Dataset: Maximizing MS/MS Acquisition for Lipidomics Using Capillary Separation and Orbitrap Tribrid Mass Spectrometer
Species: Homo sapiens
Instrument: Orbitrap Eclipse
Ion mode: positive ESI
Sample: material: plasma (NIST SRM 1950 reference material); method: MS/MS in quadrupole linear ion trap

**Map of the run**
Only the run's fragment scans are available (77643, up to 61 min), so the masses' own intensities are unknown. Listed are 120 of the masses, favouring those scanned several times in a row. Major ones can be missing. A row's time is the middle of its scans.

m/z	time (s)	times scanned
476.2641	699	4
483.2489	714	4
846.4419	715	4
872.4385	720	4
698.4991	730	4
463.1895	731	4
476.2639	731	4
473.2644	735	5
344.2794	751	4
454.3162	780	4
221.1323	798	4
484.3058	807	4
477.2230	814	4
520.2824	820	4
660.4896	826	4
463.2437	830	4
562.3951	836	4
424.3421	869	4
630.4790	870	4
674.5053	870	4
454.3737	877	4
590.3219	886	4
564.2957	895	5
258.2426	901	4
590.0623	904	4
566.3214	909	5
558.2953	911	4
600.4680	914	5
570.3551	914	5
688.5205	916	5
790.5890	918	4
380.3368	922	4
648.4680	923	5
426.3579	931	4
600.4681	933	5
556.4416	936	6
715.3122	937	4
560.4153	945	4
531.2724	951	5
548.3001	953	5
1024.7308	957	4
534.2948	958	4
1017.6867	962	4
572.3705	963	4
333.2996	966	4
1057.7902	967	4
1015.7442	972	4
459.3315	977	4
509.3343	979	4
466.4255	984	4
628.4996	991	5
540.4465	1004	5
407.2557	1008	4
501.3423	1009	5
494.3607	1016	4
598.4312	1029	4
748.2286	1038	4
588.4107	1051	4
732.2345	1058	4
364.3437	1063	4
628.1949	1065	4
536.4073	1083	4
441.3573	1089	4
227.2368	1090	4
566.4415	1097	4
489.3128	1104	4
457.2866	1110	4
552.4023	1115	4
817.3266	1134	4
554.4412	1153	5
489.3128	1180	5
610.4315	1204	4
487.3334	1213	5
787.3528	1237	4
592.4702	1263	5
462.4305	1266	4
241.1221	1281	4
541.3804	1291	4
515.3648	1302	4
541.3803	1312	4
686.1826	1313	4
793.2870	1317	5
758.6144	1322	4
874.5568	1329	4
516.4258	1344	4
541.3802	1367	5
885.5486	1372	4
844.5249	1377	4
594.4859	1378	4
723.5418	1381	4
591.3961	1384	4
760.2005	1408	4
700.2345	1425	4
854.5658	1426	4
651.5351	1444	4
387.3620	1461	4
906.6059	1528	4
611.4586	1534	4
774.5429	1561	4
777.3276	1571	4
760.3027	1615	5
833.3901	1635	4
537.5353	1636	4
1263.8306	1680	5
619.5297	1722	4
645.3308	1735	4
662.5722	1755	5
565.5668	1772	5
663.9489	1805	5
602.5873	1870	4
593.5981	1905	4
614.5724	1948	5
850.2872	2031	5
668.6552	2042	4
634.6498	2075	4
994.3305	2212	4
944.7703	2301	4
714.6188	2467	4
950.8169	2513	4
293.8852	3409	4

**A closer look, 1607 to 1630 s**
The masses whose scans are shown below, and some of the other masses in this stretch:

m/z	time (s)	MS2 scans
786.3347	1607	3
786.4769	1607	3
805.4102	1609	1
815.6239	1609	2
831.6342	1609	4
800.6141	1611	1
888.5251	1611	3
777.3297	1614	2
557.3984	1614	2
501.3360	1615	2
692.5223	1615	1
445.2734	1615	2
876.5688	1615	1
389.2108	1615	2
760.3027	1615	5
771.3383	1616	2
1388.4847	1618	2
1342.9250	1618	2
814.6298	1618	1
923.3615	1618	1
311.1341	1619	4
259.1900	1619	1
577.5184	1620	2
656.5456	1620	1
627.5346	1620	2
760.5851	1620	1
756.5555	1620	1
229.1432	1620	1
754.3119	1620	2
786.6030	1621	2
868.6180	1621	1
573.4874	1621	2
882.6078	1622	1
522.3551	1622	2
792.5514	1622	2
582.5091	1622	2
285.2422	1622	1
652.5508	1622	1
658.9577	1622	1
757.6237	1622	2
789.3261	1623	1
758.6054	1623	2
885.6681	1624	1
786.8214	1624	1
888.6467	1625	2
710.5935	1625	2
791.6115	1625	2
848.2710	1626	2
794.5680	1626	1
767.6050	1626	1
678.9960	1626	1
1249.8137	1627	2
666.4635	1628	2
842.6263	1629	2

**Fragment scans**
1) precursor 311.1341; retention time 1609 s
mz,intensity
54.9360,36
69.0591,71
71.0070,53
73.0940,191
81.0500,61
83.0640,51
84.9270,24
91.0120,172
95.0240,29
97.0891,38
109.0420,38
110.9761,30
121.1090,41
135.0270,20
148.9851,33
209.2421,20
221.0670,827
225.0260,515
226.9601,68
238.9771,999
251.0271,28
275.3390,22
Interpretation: Likely siloxane background ion. This scan alone may not settle the call.

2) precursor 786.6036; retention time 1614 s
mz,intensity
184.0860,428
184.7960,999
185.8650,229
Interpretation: Best ion formula, uncertain: C44H85NO8P+. This scan alone may not settle the call. Much of the strong signal is not assigned to this ion.

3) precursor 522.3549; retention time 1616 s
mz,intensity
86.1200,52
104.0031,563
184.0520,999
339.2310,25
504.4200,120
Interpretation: Best ion formula, uncertain: C26H53NO7P+.

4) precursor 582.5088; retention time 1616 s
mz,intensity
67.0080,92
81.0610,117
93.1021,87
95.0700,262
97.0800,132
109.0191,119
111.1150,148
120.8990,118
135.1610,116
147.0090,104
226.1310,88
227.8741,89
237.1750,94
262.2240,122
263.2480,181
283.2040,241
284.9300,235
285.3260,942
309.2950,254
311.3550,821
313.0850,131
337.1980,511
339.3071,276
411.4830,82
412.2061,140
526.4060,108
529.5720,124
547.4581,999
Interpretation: Best ion formula, uncertain: C35H68NO5+. This scan alone may not settle the call.

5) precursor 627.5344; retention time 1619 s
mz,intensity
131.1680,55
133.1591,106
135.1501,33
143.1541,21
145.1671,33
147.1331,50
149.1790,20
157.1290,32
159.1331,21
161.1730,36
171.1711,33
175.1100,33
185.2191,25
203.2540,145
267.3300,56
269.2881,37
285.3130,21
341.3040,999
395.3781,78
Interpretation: Best ion formula, uncertain: C41H71O4+.
Fragment ions: 341.3040 C21H41O3+

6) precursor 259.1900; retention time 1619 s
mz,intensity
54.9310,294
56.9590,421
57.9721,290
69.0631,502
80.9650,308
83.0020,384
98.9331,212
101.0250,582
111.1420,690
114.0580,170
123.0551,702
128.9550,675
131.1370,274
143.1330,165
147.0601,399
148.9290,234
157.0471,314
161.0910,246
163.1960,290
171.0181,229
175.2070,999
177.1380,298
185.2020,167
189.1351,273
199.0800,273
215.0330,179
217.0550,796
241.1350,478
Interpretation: Formula: undetermined. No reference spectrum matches.

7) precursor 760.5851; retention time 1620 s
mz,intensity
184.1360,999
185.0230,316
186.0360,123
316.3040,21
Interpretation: Ion formula C42H83NO8P+; adduct and structure open. This scan alone may not settle the call.

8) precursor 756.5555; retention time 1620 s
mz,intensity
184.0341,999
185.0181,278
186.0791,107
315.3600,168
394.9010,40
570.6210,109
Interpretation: Best ion formula, uncertain: C42H79NO8P+. This scan alone may not settle the call.

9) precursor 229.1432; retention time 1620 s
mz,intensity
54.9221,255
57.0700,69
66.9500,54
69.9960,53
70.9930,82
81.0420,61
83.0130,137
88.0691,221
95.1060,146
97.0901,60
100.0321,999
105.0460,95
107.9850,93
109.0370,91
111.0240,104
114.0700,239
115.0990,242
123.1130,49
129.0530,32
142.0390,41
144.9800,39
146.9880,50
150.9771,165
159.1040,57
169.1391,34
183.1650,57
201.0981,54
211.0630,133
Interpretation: Formula: undetermined. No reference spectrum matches.

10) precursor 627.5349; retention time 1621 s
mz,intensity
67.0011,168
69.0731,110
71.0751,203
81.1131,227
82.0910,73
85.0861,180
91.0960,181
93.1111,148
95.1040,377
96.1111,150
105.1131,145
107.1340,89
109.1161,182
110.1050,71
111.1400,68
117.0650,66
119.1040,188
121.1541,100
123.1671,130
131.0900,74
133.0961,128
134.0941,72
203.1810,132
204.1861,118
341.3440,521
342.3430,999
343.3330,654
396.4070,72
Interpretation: Ion formula C41H71O4+; adduct and structure open. This scan alone may not settle the call. Much of the strong signal is not assigned to this ion.

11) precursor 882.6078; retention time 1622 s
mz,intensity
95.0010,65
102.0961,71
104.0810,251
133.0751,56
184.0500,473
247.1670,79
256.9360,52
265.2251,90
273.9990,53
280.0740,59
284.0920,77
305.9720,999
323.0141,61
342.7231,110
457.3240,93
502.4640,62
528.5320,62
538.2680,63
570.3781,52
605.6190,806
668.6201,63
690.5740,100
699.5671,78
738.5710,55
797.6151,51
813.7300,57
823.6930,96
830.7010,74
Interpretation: Formula: undetermined. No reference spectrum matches.

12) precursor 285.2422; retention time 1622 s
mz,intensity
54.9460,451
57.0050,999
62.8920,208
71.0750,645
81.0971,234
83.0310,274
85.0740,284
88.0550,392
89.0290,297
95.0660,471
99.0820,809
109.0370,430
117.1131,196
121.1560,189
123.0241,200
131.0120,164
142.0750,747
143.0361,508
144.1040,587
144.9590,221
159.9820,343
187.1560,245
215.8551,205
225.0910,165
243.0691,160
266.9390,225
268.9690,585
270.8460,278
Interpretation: Formula: undetermined. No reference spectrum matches.

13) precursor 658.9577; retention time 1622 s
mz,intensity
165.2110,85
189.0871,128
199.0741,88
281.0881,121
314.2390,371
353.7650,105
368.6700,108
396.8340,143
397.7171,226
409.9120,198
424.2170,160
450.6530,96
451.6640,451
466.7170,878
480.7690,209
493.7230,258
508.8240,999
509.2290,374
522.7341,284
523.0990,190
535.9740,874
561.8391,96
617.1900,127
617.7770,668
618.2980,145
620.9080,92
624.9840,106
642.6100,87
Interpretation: Likely inorganic or metal-containing ion.

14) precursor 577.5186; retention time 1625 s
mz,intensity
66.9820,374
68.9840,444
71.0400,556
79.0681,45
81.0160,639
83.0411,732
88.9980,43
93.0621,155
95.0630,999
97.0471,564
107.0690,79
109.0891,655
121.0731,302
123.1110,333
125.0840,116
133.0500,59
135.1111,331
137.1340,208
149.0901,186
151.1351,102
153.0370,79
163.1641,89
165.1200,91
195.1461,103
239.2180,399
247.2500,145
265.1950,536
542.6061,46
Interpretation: Best ion formula, uncertain: C37H69O4+. This scan alone may not settle the call.

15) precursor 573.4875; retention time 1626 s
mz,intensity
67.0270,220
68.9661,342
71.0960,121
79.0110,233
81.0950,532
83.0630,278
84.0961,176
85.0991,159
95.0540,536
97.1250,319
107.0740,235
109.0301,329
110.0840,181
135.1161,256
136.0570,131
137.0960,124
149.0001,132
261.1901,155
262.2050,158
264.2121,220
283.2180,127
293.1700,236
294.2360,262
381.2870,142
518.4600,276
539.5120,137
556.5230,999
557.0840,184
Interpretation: Formula: undetermined. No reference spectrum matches.

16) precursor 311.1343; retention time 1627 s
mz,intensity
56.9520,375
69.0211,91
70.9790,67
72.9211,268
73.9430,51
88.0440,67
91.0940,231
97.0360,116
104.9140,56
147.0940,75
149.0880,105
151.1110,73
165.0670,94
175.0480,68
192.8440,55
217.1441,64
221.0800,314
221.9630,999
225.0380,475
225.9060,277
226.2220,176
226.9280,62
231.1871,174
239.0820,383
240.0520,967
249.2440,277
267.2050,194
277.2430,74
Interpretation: Likely siloxane background ion. This scan alone may not settle the call.

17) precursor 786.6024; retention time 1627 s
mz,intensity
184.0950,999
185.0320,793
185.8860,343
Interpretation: Best ion formula, uncertain: C44H85NO8P+. This scan alone may not settle the call.

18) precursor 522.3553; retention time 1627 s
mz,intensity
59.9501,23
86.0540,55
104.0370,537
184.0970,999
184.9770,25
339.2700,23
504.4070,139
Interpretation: Ion formula C26H53NO7P+; adduct and structure open. This scan alone may not settle the call.
Fragment ions: 184.0970 C9H14NO3+

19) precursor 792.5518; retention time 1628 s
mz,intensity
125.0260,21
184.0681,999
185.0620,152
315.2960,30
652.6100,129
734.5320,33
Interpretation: Best ion formula, uncertain: C45H79NO8P+. Much of the strong signal is not assigned to this ion.

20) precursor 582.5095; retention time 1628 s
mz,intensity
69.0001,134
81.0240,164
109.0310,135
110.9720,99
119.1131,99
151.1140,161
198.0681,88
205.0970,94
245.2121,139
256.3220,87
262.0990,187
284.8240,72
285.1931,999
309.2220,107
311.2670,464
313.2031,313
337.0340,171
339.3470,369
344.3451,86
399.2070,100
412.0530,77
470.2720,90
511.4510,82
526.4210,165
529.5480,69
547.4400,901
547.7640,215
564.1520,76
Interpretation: Best ion formula, uncertain: C35H68NO5+. This scan alone may not settle the call.

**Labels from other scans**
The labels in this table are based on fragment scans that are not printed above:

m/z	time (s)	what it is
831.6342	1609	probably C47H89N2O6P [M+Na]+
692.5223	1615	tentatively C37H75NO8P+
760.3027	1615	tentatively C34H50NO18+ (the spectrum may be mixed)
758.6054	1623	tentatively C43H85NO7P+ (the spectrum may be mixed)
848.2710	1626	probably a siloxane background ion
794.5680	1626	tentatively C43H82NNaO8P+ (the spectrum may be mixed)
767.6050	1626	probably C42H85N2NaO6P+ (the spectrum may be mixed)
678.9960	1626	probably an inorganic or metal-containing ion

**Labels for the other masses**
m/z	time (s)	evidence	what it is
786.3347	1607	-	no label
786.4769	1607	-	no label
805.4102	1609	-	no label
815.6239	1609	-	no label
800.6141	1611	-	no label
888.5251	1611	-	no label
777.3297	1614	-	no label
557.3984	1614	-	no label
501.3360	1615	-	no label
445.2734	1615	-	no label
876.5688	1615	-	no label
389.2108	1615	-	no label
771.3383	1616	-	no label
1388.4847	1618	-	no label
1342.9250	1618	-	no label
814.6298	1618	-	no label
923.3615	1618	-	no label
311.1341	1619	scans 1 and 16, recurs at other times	probably a siloxane background ion (perhaps background, or a peak's tail)
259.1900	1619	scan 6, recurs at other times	no label (perhaps background, or a peak's tail)
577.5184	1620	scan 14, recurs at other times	tentatively C37H69O4+ (perhaps background, or a peak's tail)
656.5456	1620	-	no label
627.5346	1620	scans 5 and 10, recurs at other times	tentatively C41H71O4+ (perhaps background, or a peak's tail)
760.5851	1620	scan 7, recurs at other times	probably C42H83NO8P+ (perhaps background, or a peak's tail)
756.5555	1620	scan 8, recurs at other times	tentatively C42H79NO8P+ (perhaps background, or a peak's tail)
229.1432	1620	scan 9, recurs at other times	no label (perhaps background, or a peak's tail)
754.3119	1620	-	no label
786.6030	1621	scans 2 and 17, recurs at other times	tentatively C44H85NO8P+ (the spectrum may be mixed) (perhaps background, or a peak's tail)
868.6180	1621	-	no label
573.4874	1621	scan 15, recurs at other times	no label (perhaps background, or a peak's tail)
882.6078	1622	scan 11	no label
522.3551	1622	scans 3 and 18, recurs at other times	tentatively C26H53NO7P+ (perhaps background, or a peak's tail)
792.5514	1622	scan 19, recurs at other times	tentatively C45H79NO8P+ (the spectrum may be mixed) (perhaps background, or a peak's tail)
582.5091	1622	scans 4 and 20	tentatively C35H68NO5+
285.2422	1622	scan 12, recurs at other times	no label (perhaps background, or a peak's tail)
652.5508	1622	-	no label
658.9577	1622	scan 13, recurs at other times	probably an inorganic or metal-containing ion (perhaps background, or a peak's tail)
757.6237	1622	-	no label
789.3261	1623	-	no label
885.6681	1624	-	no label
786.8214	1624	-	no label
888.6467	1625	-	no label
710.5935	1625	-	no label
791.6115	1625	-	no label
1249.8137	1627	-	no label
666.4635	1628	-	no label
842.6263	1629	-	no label